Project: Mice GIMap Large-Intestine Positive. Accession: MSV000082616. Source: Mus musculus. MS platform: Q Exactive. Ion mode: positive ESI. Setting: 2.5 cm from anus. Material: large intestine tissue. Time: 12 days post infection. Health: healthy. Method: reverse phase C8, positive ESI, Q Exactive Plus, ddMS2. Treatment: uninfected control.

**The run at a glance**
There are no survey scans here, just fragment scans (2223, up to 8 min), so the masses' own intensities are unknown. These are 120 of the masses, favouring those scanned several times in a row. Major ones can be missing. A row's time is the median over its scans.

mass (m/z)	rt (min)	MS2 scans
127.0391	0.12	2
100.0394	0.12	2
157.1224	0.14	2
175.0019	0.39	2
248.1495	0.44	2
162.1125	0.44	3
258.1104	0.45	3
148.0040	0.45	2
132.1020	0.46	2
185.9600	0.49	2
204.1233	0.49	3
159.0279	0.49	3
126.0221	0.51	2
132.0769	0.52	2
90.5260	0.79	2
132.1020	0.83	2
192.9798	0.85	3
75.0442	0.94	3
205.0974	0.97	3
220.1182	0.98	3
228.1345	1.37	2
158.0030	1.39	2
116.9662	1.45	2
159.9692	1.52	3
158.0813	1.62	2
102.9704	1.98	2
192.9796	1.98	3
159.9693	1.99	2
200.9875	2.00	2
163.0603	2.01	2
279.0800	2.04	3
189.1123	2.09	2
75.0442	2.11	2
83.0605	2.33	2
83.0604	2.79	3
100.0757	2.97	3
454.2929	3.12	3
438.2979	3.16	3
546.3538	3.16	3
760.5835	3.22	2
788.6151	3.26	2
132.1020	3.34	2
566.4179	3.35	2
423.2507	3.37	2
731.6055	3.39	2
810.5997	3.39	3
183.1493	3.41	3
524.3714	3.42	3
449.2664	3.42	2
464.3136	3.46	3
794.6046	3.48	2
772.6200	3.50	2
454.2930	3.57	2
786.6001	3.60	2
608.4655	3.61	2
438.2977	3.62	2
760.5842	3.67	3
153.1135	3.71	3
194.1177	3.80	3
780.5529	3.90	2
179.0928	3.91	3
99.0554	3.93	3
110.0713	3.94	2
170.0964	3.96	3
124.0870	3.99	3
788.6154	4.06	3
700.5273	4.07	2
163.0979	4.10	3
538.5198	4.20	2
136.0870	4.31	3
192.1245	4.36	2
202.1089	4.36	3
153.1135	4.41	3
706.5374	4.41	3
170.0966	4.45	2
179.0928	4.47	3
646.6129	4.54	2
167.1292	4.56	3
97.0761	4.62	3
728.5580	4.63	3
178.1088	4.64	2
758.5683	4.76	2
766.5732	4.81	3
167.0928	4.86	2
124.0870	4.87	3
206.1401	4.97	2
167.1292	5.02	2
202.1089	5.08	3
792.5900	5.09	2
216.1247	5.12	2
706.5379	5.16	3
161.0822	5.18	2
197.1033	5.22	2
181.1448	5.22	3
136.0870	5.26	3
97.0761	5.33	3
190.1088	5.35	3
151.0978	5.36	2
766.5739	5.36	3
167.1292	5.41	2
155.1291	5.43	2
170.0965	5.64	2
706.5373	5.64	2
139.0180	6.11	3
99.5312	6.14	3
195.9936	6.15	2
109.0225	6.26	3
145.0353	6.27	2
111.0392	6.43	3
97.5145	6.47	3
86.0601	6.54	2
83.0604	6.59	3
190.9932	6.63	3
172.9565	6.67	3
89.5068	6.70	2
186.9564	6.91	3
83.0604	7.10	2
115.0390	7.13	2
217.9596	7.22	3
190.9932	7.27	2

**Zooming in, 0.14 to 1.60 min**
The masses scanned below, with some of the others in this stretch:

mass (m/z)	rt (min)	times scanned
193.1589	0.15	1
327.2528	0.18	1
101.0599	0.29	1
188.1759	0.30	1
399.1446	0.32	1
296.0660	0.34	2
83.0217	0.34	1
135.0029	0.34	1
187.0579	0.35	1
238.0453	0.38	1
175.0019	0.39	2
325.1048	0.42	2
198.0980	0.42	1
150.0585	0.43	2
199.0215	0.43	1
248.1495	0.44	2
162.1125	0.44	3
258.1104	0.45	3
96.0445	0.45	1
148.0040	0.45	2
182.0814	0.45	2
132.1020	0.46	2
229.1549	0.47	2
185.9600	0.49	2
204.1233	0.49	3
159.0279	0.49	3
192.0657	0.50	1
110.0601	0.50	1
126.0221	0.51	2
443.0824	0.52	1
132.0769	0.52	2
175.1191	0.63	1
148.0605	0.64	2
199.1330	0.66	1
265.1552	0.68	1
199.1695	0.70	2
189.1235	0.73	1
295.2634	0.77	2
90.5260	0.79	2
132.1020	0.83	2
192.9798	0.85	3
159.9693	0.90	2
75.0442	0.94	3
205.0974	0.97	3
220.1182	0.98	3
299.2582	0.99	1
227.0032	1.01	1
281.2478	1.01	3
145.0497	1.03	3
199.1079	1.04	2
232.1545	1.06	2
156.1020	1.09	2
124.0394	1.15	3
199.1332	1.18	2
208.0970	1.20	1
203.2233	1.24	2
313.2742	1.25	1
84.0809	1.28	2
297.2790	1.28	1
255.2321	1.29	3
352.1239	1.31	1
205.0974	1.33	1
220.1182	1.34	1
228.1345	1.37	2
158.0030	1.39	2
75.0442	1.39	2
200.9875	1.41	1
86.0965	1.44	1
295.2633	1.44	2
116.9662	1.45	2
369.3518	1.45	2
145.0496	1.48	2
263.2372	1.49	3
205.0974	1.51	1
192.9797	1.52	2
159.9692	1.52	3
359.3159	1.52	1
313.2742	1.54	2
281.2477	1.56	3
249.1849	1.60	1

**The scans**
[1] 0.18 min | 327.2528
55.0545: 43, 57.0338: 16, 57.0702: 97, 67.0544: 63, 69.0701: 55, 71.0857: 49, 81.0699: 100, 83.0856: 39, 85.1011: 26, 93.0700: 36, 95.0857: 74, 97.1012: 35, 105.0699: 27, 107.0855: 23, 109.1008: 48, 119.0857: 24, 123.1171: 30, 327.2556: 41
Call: Small ions: 123.1171 C9H15+, 119.0857 C9H11+, 109.1008 C8H13+, 107.0855 C8H11+, 105.0699 C8H9+, 97.1012 C7H13+, 95.0857 C7H11+, 93.0700 C7H9+, 85.1011 C6H13+, 83.0856 C6H11+, 81.0699 C6H9+, 71.0857 C5H11+, 69.0701 C5H9+, 67.0544 C5H7+, 57.0702 C4H9+, 57.0338 C3H5O+, 55.0545 C4H7+.

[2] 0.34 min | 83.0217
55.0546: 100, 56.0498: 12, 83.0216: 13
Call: Ion formula probably CH4N2NaO+. This scan alone may not settle the call.

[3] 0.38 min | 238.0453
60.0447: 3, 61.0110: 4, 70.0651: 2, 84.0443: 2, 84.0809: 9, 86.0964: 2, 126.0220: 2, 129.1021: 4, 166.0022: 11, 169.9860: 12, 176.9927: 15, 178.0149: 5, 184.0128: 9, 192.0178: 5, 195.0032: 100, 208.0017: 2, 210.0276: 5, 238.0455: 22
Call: [M+Na]+ of C5H14NO6P; best candidate, uncertain: glycerol-3-phosphoethanolamine, NCCOP(=O)(O)OCC(O)CO.
Peak formulas, by exact mass: m/z 84.0809 C5H10N+; m/z 176.9927 C3H7NaO5P+ (loss of C2H7NO); m/z 195.0032 C3H9NaO6P+ (loss of C2H5N); m/z 238.0455 C5H14NNaO6P+ precursor
Possible structures for C5H14NO6P [M+Na]+ (probability): glycerol-3-phosphoethanolamine, NCCOP(=O)(O)OCC(O)CO: 0.58; other: 0.42

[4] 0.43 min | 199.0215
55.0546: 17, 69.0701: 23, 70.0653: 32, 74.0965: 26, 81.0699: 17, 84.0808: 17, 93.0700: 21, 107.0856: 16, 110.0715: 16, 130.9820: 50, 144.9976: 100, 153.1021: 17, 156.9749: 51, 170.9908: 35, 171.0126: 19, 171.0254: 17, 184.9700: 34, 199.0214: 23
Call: Losses from the precursor: C2H4 to 170.9908, C3H6 to 156.9749.

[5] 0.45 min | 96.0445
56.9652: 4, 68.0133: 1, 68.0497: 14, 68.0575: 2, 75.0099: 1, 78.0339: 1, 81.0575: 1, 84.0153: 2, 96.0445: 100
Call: Ion C5H6NO+, likely [M+H]+ of C5H5NO; structure open.
Peak formulas, by exact mass: m/z 68.0133 C3H2NO+ (loss of C2H4); m/z 68.0497 C4H6N+ (loss of CO); m/z 78.0339 C5H4N+ (loss of H2O); m/z 96.0445 C5H6NO+ precursor
Possible structures for C5H5NO [M+H]+ (probability): 3-hydroxypyridine, Oc1cccnc1: 0.40; 4-Pyridinol, O=c1cc[nH]cc1: 0.06; 1H-Pyrrole-2-carbaldehyde, O=Cc1ccc[nH]1: 0.05; other: 0.49

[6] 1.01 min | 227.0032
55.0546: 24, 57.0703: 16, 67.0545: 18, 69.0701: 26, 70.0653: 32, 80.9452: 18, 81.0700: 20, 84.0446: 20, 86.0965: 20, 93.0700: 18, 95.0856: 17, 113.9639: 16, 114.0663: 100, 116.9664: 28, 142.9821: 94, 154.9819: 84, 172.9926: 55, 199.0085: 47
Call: Losses from the precursor: CO to 199.0085, C6H10O4 to 80.9452.

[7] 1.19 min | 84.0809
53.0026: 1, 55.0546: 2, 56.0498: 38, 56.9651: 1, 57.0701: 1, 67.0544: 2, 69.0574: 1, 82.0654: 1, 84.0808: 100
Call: Ion formula C5H10N+; adduct and structure open. May be an in-source fragment.
Peak formulas, by exact mass: m/z 55.0546 C4H7+ (loss of CH3N); m/z 56.0498 C3H6N+ (loss of C2H4); m/z 67.0544 C5H7+ (loss of NH3); m/z 84.0808 C5H10N+ precursor

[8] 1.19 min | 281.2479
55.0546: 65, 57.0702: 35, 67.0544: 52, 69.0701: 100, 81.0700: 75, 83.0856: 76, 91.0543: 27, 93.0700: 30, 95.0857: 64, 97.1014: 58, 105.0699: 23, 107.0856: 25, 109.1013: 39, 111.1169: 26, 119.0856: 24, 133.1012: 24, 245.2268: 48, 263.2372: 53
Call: FA 18:2, C18H32O2, [M+H]+ (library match). Compound class: fatty acid.
Peak formulas, by exact mass: m/z 55.0546 C4H7+; m/z 57.0702 C4H9+; m/z 67.0544 C5H7+; m/z 69.0701 C5H9+; m/z 81.0700 C6H9+; m/z 83.0856 C6H11+; m/z 91.0543 C7H7+; m/z 93.0700 C7H9+; m/z 95.0857 C7H11+; m/z 97.1014 C7H13+; m/z 105.0699 C8H9+; m/z 107.0856 C8H11+; m/z 109.1013 C8H13+; m/z 111.1169 C8H15+; m/z 119.0856 C9H11+; m/z 133.1012 C10H13+; m/z 245.2268 C18H29+ (loss of 2 H2O); m/z 263.2372 C18H31O+ (loss of H2O)

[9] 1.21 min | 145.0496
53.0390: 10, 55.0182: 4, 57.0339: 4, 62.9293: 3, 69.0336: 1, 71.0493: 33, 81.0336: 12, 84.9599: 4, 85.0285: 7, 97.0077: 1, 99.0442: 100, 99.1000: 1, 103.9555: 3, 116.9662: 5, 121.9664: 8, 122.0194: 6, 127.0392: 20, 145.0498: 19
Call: Ion formula C6H9O4+; adduct and structure open.
Peak formulas, by exact mass: m/z 53.0390 C4H5+ (loss of C2H4O4); m/z 55.0182 C3H3O+ (loss of C3H6O3); m/z 57.0339 C3H5O+ (loss of C3H4O3); m/z 71.0493 C4H7O+ (loss of C2H2O3); m/z 81.0336 C5H5O+ (loss of CH2O2 + H2O); m/z 85.0285 C4H5O2+ (loss of C2H4O2); m/z 99.0442 C5H7O2+ (loss of CH2O2); m/z 127.0392 C6H7O3+ (loss of H2O); m/z 145.0498 C6H9O4+ precursor

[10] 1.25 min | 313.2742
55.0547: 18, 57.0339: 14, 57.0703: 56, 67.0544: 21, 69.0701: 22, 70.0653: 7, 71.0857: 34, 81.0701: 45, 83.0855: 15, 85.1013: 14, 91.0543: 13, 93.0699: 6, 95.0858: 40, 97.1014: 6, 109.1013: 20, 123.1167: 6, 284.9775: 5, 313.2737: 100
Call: Precursor ion composition C19H37O3+; no structure assigned.
Peak formulas, by exact mass: m/z 55.0547 C4H7+; m/z 57.0339 C3H5O+; m/z 57.0703 C4H9+; m/z 67.0544 C5H7+; m/z 69.0701 C5H9+; m/z 71.0857 C5H11+; m/z 81.0701 C6H9+; m/z 83.0855 C6H11+; m/z 85.1013 C6H13+; m/z 91.0543 C7H7+; m/z 93.0699 C7H9+; m/z 95.0858 C7H11+; m/z 97.1014 C7H13+; m/z 109.1013 C8H13+; m/z 123.1167 C9H15+; m/z 313.2737 C19H37O3+ precursor

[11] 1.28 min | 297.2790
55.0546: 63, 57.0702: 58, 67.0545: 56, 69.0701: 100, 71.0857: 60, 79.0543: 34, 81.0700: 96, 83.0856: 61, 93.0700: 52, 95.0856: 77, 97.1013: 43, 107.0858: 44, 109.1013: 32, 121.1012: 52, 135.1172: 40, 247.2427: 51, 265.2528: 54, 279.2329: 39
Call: Ion C19H37O2+; neutral C19H36O2, RDBE 2; structure open.
Peak formulas, by exact mass: m/z 55.0546 C4H7+; m/z 57.0702 C4H9+; m/z 67.0545 C5H7+; m/z 69.0701 C5H9+; m/z 71.0857 C5H11+; m/z 79.0543 C6H7+; m/z 81.0700 C6H9+; m/z 83.0856 C6H11+; m/z 93.0700 C7H9+; m/z 95.0856 C7H11+; m/z 97.1013 C7H13+; m/z 107.0858 C8H11+; m/z 109.1013 C8H13+; m/z 121.1012 C9H13+; m/z 135.1172 C10H15+; m/z 247.2427 C18H31+; m/z 265.2528 C18H33O+ (loss of CH4O)

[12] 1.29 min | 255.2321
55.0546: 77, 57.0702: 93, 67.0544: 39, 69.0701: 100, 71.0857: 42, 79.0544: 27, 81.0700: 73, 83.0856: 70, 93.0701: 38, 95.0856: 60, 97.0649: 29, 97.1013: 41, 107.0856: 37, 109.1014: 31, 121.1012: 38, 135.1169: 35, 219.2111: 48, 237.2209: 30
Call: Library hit: 16-hydroxypalmitic acid; C16H32O3; [M+H-H2O]+; O=C(O)CCCCCCCCCCCCCCCO. Shorthand FA 16:0;O. Chain isomers are possible. Belongs to Lipids and lipid-like molecules > Fatty Acyls.
Peak formulas, by exact mass: m/z 55.0546 C4H7+; m/z 57.0702 C4H9+; m/z 67.0544 C5H7+; m/z 69.0701 C5H9+; m/z 71.0857 C5H11+; m/z 79.0544 C6H7+; m/z 81.0700 C6H9+; m/z 83.0856 C6H11+; m/z 93.0701 C7H9+; m/z 95.0856 C7H11+; m/z 97.0649 C6H9O+; m/z 97.1013 C7H13+; m/z 107.0856 C8H11+; m/z 109.1014 C8H13+; m/z 121.1012 C9H13+; m/z 135.1169 C10H15+; m/z 219.2111 C16H27+ (loss of 2 H2O); m/z 237.2209 C16H29O+ (loss of H2O)

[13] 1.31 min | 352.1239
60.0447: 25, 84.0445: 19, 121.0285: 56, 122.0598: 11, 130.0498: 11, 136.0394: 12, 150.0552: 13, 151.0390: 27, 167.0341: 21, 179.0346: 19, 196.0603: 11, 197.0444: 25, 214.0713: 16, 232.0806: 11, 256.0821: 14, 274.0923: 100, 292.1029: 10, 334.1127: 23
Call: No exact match. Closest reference: Aceneuramic acid, CC(=O)NC(C(O)CC(=O)C(=O)O)C(O)C(O)C(O)CO ([M+H]+ 310.1133), shifted by +42.0106 (+C2H2O). 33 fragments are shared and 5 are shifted. So [M+H]+ of C13H21NO10. Probably an acetyl group added; the site is not known. Treat the relationship as a lead only.
Peak formulas, by exact mass: m/z 60.0447 C2H6NO+; m/z 84.0445 C4H6NO+; m/z 121.0285 C7H5O2+; m/z 122.0598 C7H8NO+; m/z 130.0498 C5H8NO3+; m/z 136.0394 C7H6NO2+; m/z 150.0552 C8H8NO2+; m/z 151.0390 C8H7O3+; m/z 167.0341 C8H7O4+; m/z 179.0346 C9H7O4+; m/z 214.0713 C9H12NO5+; m/z 256.0821 C11H14NO6+; m/z 274.0923 C11H16NO7+ (loss of C2H6O3); m/z 292.1029 C11H18NO8+ (loss of C2H4O2); m/z 334.1127 C13H20NO9+ (loss of H2O)

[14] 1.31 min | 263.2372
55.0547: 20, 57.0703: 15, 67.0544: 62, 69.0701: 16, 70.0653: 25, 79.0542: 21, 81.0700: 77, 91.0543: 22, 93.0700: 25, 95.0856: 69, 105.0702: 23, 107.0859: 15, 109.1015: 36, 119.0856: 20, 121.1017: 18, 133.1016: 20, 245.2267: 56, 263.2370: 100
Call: Precursor ion composition C18H31O+; no structure assigned.
Peak formulas, by exact mass: m/z 55.0547 C4H7+; m/z 57.0703 C4H9+; m/z 67.0544 C5H7+; m/z 69.0701 C5H9+; m/z 79.0542 C6H7+; m/z 81.0700 C6H9+; m/z 91.0543 C7H7+; m/z 93.0700 C7H9+; m/z 95.0856 C7H11+; m/z 105.0702 C8H9+; m/z 107.0859 C8H11+; m/z 109.1015 C8H13+; m/z 119.0856 C9H11+; m/z 121.1017 C9H13+; m/z 133.1016 C10H13+; m/z 245.2267 C18H29+ (loss of H2O); m/z 263.2370 C18H31O+ precursor

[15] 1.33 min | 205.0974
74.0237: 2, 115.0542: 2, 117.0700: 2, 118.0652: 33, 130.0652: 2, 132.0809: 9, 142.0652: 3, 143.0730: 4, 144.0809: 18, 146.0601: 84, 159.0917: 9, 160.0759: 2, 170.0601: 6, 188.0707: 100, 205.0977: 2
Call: [M+H]+, C11H12N2O2, NC(Cc1c[nH]c2ccccc12)C(=O)O, Tryptophan [level 2] Could also be O=C(O)CNCc1c[nH]c2ccccc12. Class: Indoles and derivatives.
Peak formulas, by exact mass: m/z 74.0237 C2H4NO2+; m/z 115.0542 C9H7+ (loss of C2H6N2O2); m/z 117.0700 C9H9+ (loss of C2H4N2O2); m/z 118.0652 C8H8N+ (loss of C3H5NO2); m/z 130.0652 C9H8N+ (loss of C2H5NO2); m/z 132.0809 C9H10N+ (loss of C2H3NO2); m/z 142.0652 C10H8N+ (loss of CH5NO2); m/z 144.0809 C10H10N+ (loss of CH3NO2); m/z 146.0601 C9H8NO+ (loss of C2H5NO); m/z 159.0917 C10H11N2+ (loss of CH2O2); m/z 160.0759 C10H10NO+ (loss of CH3NO); m/z 170.0601 C11H8NO+ (loss of H2O + NH3); m/z 188.0707 C11H10NO2+ (loss of NH3); m/z 205.0977 C11H13N2O2+ precursor

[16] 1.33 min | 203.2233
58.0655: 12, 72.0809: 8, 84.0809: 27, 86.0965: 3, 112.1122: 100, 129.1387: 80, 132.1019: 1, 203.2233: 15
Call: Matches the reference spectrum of Spermine. Formula C10H26N4, ion [M+H]+, structure C(CCCNCCCN)NCCCN. Class: Organic nitrogen compounds > Organonitrogen compounds.
Peak formulas, by exact mass: m/z 58.0655 C3H8N+; m/z 72.0809 C4H10N+; m/z 84.0809 C5H10N+; m/z 129.1387 C7H17N2+ (loss of C3H10N2); m/z 203.2233 C10H27N4+ precursor

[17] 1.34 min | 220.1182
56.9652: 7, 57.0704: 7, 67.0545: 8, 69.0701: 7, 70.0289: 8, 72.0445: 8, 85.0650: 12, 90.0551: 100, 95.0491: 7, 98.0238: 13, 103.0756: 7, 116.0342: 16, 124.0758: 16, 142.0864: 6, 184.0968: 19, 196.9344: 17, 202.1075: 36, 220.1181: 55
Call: [M+H]+ of pantothenic acid (C9H17NO5); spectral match. CC(C)(CO)C(O)C(=O)NCCC(=O)O. (Organic oxygen compounds > Organooxygen compounds).
Peak formulas, by exact mass: m/z 57.0704 C4H9+; m/z 67.0545 C5H7+; m/z 69.0701 C5H9+; m/z 70.0289 C3H4NO+; m/z 72.0445 C3H6NO+; m/z 85.0650 C5H9O+; m/z 90.0551 C3H8NO2+; m/z 95.0491 C6H7O+; m/z 98.0238 C4H4NO2+; m/z 103.0756 C5H11O2+; m/z 116.0342 C4H6NO3+; m/z 124.0758 C7H10NO+; m/z 142.0864 C7H12NO2+ (loss of C2H6O3); m/z 184.0968 C9H14NO3+ (loss of 2 H2O); m/z 202.1075 C9H16NO4+ (loss of H2O); m/z 220.1181 C9H18NO5+ precursor

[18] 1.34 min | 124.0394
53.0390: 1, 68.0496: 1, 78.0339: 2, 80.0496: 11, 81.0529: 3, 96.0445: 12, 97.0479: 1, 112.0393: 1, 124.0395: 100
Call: [M+H]+, C6H5NO2, c1cncc(C(=O)O)c1, nicotinic acid [level 2] The spectrum does not separate it from Isonicotinic acid (O=C(O)c1ccncc1). Compound class: Organoheterocyclic compounds / Pyridines and derivatives.
Peak formulas, by exact mass: m/z 53.0390 C4H5+ (loss of C2HNO2); m/z 68.0496 C4H6N+ (loss of C2O2); m/z 78.0339 C5H4N+ (loss of CH2O2); m/z 80.0496 C5H6N+ (loss of CO2); m/z 96.0445 C5H6NO+ (loss of CO); m/z 124.0395 C6H6NO2+ precursor

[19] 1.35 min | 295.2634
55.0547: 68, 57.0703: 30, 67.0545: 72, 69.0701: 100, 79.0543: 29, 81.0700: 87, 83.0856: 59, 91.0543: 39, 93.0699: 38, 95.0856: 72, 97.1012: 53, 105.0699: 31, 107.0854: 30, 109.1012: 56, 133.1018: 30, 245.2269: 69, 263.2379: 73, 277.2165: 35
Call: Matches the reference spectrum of FA 18:1;O methyl ester: C19H36O3, ion [M+H-H2O]+. (fatty acid ester).
Peak formulas, by exact mass: m/z 55.0547 C4H7+; m/z 57.0703 C4H9+; m/z 67.0545 C5H7+; m/z 69.0701 C5H9+; m/z 79.0543 C6H7+; m/z 81.0700 C6H9+; m/z 83.0856 C6H11+; m/z 91.0543 C7H7+; m/z 93.0699 C7H9+; m/z 95.0856 C7H11+; m/z 97.1012 C7H13+; m/z 105.0699 C8H9+; m/z 107.0854 C8H11+; m/z 109.1012 C8H13+; m/z 133.1018 C10H13+; m/z 245.2269 C18H29+; m/z 263.2379 C18H31O+ (loss of CH4O)

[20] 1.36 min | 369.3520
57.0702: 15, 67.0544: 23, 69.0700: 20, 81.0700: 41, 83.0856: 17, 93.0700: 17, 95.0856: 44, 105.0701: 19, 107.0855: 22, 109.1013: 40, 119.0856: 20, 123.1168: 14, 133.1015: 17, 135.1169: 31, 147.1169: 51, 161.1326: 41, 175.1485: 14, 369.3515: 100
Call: Ion formula C27H45+; adduct and structure open. Likely class: Steroids and steroid derivatives.
Peak formulas, by exact mass: m/z 57.0702 C4H9+; m/z 67.0544 C5H7+; m/z 69.0700 C5H9+; m/z 81.0700 C6H9+; m/z 83.0856 C6H11+; m/z 93.0700 C7H9+; m/z 95.0856 C7H11+; m/z 105.0701 C8H9+; m/z 107.0855 C8H11+; m/z 109.1013 C8H13+; m/z 119.0856 C9H11+; m/z 123.1168 C9H15+; m/z 133.1015 C10H13+; m/z 135.1169 C10H15+; m/z 147.1169 C11H15+; m/z 161.1326 C12H17+; m/z 175.1485 C13H19+; m/z 369.3515 C27H45+ precursor

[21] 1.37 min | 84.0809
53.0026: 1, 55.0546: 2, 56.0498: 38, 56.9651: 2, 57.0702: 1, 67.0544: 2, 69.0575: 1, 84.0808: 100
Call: Ion formula C5H10N+; adduct and structure open.
Peak formulas, by exact mass: m/z 55.0546 C4H7+ (loss of CH3N); m/z 56.0498 C3H6N+ (loss of C2H4); m/z 67.0544 C5H7+ (loss of NH3); m/z 84.0808 C5H10N+ precursor

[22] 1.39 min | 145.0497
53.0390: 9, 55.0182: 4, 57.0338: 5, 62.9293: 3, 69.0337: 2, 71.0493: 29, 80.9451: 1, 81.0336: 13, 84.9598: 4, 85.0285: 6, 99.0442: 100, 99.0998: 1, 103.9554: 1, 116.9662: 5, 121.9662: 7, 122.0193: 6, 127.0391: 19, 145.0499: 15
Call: Ion formula C6H9O4+; adduct and structure open.
Peak formulas, by exact mass: m/z 53.0390 C4H5+ (loss of C2H4O4); m/z 55.0182 C3H3O+ (loss of C3H6O3); m/z 57.0338 C3H5O+ (loss of C3H4O3); m/z 71.0493 C4H7O+ (loss of C2H2O3); m/z 81.0336 C5H5O+ (loss of CH2O2 + H2O); m/z 85.0285 C4H5O2+ (loss of C2H4O2); m/z 99.0442 C5H7O2+ (loss of CH2O2); m/z 127.0391 C6H7O3+ (loss of H2O); m/z 145.0499 C6H9O4+ precursor

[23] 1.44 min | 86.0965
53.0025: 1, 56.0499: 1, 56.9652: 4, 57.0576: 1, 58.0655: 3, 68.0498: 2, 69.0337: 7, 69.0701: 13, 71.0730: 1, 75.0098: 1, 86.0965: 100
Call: Ion formula C5H12N+; adduct and structure open. May be an in-source fragment.
Peak formulas, by exact mass: m/z 56.0499 C3H6N+ (loss of C2H6); m/z 58.0655 C3H8N+ (loss of C2H4); m/z 69.0701 C5H9+ (loss of NH3); m/z 86.0965 C5H12N+ precursor

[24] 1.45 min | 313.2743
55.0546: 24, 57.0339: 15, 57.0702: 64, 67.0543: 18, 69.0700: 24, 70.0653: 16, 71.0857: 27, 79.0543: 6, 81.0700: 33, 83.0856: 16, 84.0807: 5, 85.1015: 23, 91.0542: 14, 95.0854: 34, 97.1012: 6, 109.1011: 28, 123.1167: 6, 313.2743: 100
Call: Precursor ion composition C19H37O3+; no structure assigned.
Peak formulas, by exact mass: m/z 55.0546 C4H7+; m/z 57.0339 C3H5O+; m/z 57.0702 C4H9+; m/z 67.0543 C5H7+; m/z 69.0700 C5H9+; m/z 71.0857 C5H11+; m/z 79.0543 C6H7+; m/z 81.0700 C6H9+; m/z 83.0856 C6H11+; m/z 85.1015 C6H13+; m/z 91.0542 C7H7+; m/z 95.0854 C7H11+; m/z 97.1012 C7H13+; m/z 109.1011 C8H13+; m/z 123.1167 C9H15+; m/z 313.2743 C19H37O3+ precursor

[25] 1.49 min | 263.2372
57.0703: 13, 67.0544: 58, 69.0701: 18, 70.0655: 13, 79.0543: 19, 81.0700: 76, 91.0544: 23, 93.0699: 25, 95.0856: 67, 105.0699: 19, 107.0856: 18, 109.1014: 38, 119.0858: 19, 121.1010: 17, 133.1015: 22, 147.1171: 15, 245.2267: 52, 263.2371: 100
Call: The ion is best explained as C18H31O+.
Peak formulas, by exact mass: m/z 57.0703 C4H9+; m/z 67.0544 C5H7+; m/z 69.0701 C5H9+; m/z 79.0543 C6H7+; m/z 81.0700 C6H9+; m/z 91.0544 C7H7+; m/z 93.0699 C7H9+; m/z 95.0856 C7H11+; m/z 105.0699 C8H9+; m/z 107.0856 C8H11+; m/z 109.1014 C8H13+; m/z 119.0858 C9H11+; m/z 121.1010 C9H13+; m/z 133.1015 C10H13+; m/z 147.1171 C11H15+; m/z 245.2267 C18H29+ (loss of H2O); m/z 263.2371 C18H31O+ precursor

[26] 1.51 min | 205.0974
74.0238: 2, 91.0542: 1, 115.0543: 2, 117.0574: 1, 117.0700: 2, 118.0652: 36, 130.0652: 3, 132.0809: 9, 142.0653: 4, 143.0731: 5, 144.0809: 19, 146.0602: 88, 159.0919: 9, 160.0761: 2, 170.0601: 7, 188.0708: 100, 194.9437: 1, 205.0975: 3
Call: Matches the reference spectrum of Tryptophan. Formula C11H12N2O2, ion [M+H]+, structure NC(Cc1c[nH]c2ccccc12)C(=O)O. Class: Indoles and derivatives.
Peak formulas, by exact mass: m/z 74.0238 C2H4NO2+; m/z 91.0542 C7H7+; m/z 115.0543 C9H7+ (loss of C2H6N2O2); m/z 117.0700 C9H9+ (loss of C2H4N2O2); m/z 118.0652 C8H8N+ (loss of C3H5NO2); m/z 130.0652 C9H8N+ indolylmethyl (quinolinium); m/z 132.0809 C9H10N+ (loss of C2H3NO2); m/z 142.0653 C10H8N+ (loss of CH5NO2); m/z 144.0809 C10H10N+ (loss of CH3NO2); m/z 146.0602 C9H8NO+ (loss of C2H5NO); m/z 159.0919 C10H11N2+ tryptophan immonium; m/z 160.0761 C10H10NO+ (loss of CH3NO); m/z 170.0601 C11H8NO+ (loss of H2O + NH3); m/z 188.0708 C11H10NO2+ (loss of NH3); m/z 205.0975 C11H13N2O2+ precursor

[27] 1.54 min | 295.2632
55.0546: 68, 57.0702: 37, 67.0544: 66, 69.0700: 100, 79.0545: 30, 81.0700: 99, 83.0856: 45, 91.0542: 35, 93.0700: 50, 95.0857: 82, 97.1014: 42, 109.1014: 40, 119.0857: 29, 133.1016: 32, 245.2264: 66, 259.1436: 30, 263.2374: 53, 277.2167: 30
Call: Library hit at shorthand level: FA 18:1;O methyl ester | C19H36O3 | [M+H-H2O]+. Only the carbons, unsaturation and extra oxygens of the chain are known. (fatty acid ester).
Peak formulas, by exact mass: m/z 55.0546 C4H7+; m/z 57.0702 C4H9+; m/z 67.0544 C5H7+; m/z 69.0700 C5H9+; m/z 79.0545 C6H7+; m/z 81.0700 C6H9+; m/z 83.0856 C6H11+; m/z 91.0542 C7H7+; m/z 93.0700 C7H9+; m/z 95.0857 C7H11+; m/z 97.1014 C7H13+; m/z 109.1014 C8H13+; m/z 119.0857 C9H11+; m/z 133.1016 C10H13+; m/z 245.2264 C18H29+; m/z 263.2374 C18H31O+ (loss of CH4O)

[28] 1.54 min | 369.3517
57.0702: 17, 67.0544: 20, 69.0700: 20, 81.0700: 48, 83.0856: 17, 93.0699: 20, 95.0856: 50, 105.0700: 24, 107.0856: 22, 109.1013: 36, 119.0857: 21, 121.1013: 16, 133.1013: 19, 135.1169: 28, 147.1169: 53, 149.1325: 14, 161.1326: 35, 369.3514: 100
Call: Ion formula C27H45+; adduct and structure open. Likely class: Steroids and steroid derivatives.
Peak formulas, by exact mass: m/z 57.0702 C4H9+; m/z 67.0544 C5H7+; m/z 69.0700 C5H9+; m/z 81.0700 C6H9+; m/z 83.0856 C6H11+; m/z 93.0699 C7H9+; m/z 95.0856 C7H11+; m/z 105.0700 C8H9+; m/z 107.0856 C8H11+; m/z 109.1013 C8H13+; m/z 119.0857 C9H11+; m/z 121.1013 C9H13+; m/z 133.1013 C10H13+; m/z 135.1169 C10H15+; m/z 147.1169 C11H15+; m/z 149.1325 C11H17+; m/z 161.1326 C12H17+; m/z 369.3514 C27H45+ precursor

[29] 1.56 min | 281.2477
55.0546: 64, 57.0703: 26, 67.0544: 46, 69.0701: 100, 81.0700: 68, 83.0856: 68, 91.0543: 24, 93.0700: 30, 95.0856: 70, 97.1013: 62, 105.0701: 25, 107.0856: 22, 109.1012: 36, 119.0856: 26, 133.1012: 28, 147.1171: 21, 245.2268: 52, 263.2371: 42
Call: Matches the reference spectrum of FA 18:2: C18H32O2, ion [M+H]+. Double-bond position and branching are not determined. Belongs to fatty acid.
Peak formulas, by exact mass: m/z 55.0546 C4H7+; m/z 57.0703 C4H9+; m/z 67.0544 C5H7+; m/z 69.0701 C5H9+; m/z 81.0700 C6H9+; m/z 83.0856 C6H11+; m/z 91.0543 C7H7+; m/z 93.0700 C7H9+; m/z 95.0856 C7H11+; m/z 97.1013 C7H13+; m/z 105.0701 C8H9+; m/z 107.0856 C8H11+; m/z 109.1012 C8H13+; m/z 119.0856 C9H11+; m/z 133.1012 C10H13+; m/z 147.1171 C11H15+; m/z 245.2268 C18H29+ (loss of 2 H2O); m/z 263.2371 C18H31O+ (loss of H2O)

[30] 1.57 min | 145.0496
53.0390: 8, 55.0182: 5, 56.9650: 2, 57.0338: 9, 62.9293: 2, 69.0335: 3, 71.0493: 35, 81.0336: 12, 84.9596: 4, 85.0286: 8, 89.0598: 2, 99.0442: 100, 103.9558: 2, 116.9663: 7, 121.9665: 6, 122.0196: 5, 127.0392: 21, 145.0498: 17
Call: Ion formula C6H9O4+; adduct and structure open.
Peak formulas, by exact mass: m/z 53.0390 C4H5+ (loss of C2H4O4); m/z 55.0182 C3H3O+ (loss of C3H6O3); m/z 57.0338 C3H5O+ (loss of C3H4O3); m/z 71.0493 C4H7O+ (loss of C2H2O3); m/z 81.0336 C5H5O+ (loss of CH2O2 + H2O); m/z 85.0286 C4H5O2+ (loss of C2H4O2); m/z 99.0442 C5H7O2+ (loss of CH2O2); m/z 127.0392 C6H7O3+ (loss of H2O); m/z 145.0498 C6H9O4+ precursor

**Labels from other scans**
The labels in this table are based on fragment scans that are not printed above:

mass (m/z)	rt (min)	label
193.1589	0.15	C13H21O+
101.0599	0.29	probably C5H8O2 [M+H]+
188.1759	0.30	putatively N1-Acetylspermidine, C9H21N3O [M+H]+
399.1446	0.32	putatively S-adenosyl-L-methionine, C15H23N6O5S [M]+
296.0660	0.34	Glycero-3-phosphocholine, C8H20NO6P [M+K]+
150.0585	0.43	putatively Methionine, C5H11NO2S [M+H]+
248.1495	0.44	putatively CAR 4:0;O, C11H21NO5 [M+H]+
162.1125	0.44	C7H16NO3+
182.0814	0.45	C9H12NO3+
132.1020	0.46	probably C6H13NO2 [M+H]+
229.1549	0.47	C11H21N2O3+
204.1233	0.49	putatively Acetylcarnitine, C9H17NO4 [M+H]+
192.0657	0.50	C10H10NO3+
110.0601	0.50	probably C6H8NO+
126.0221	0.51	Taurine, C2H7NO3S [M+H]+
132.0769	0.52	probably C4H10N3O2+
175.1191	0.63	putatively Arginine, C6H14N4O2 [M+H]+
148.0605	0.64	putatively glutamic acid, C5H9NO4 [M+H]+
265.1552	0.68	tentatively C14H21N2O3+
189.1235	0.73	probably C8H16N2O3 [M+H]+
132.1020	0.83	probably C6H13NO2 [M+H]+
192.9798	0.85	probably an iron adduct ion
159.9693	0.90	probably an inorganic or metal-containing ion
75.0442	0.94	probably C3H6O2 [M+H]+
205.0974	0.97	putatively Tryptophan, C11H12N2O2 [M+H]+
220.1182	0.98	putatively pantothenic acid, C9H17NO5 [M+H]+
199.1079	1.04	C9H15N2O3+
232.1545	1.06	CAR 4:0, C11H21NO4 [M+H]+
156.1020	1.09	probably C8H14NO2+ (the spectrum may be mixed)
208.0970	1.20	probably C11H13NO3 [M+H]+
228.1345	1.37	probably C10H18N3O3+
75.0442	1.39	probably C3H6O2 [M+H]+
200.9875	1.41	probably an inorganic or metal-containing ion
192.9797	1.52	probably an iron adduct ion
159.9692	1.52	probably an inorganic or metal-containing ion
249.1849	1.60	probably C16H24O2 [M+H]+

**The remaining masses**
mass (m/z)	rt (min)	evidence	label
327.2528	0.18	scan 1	unknown
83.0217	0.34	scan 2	tentatively CH4N2NaO+
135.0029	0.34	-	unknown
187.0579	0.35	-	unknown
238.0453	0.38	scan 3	tentatively glycerol-3-phosphoethanolamine, C5H14NO6P [M+Na]+
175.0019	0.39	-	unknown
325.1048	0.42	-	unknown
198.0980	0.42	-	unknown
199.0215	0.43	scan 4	unknown
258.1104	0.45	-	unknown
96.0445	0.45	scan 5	probably C5H5NO [M+H]+
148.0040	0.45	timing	probably [M+Na]+ of the molecule that gives 126.0221 (Taurine)
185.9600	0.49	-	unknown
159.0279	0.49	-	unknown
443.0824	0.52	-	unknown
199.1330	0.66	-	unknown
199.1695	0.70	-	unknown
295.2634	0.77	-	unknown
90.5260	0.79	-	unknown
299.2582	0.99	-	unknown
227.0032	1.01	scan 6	unknown
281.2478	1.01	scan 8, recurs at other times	putatively FA 18:2, C18H32O2 [M+H]+ (perhaps background, or a peak's tail)
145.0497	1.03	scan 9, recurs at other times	C6H9O4+ (perhaps background, or a peak's tail)
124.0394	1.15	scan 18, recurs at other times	putatively nicotinic acid or an isomer, C6H5NO2 [M+H]+ (perhaps background, or a peak's tail)
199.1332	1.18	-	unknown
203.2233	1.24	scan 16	putatively Spermine, C10H26N4 [M+H]+
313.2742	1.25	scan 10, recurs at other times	C19H37O3+ (perhaps background, or a peak's tail)
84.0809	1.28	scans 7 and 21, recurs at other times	C5H10N+ (perhaps background, or a peak's tail)
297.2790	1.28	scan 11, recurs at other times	C19H37O2+ (perhaps background, or a peak's tail)
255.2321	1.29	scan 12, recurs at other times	putatively 16-hydroxypalmitic acid or an isomer, C16H32O3 [M+H-H2O]+ (perhaps background, or a peak's tail)
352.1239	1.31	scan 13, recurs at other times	probably C13H21NO10 [M+H]+ (perhaps background, or a peak's tail)
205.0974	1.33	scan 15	putatively Tryptophan or an isomer, C11H12N2O2 [M+H]+
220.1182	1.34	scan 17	putatively pantothenic acid, C9H17NO5 [M+H]+
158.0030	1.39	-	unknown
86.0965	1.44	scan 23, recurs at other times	C5H12N+ (perhaps background, or a peak's tail)
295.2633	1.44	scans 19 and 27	putatively FA 18:1;O methyl ester, C19H36O3 [M+H-H2O]+
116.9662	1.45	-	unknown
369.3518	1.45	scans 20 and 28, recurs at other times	C27H45+ (perhaps background, or a peak's tail)
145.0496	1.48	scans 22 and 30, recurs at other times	C6H9O4+ (perhaps background, or a peak's tail)
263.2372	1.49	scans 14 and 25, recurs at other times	C18H31O+ (perhaps background, or a peak's tail)
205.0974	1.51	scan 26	putatively Tryptophan, C11H12N2O2 [M+H]+
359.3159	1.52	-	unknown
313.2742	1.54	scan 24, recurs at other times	C19H37O3+ (perhaps background, or a peak's tail)
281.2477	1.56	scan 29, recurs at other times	putatively FA 18:2, C18H32O2 [M+H]+ (perhaps background, or a peak's tail)

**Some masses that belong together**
- At 0.51 min, 2 masses probably come from one molecule, Taurine (C2H7NO3S): 126.0221 [M+H]+ and 148.0040 [M+Na]+.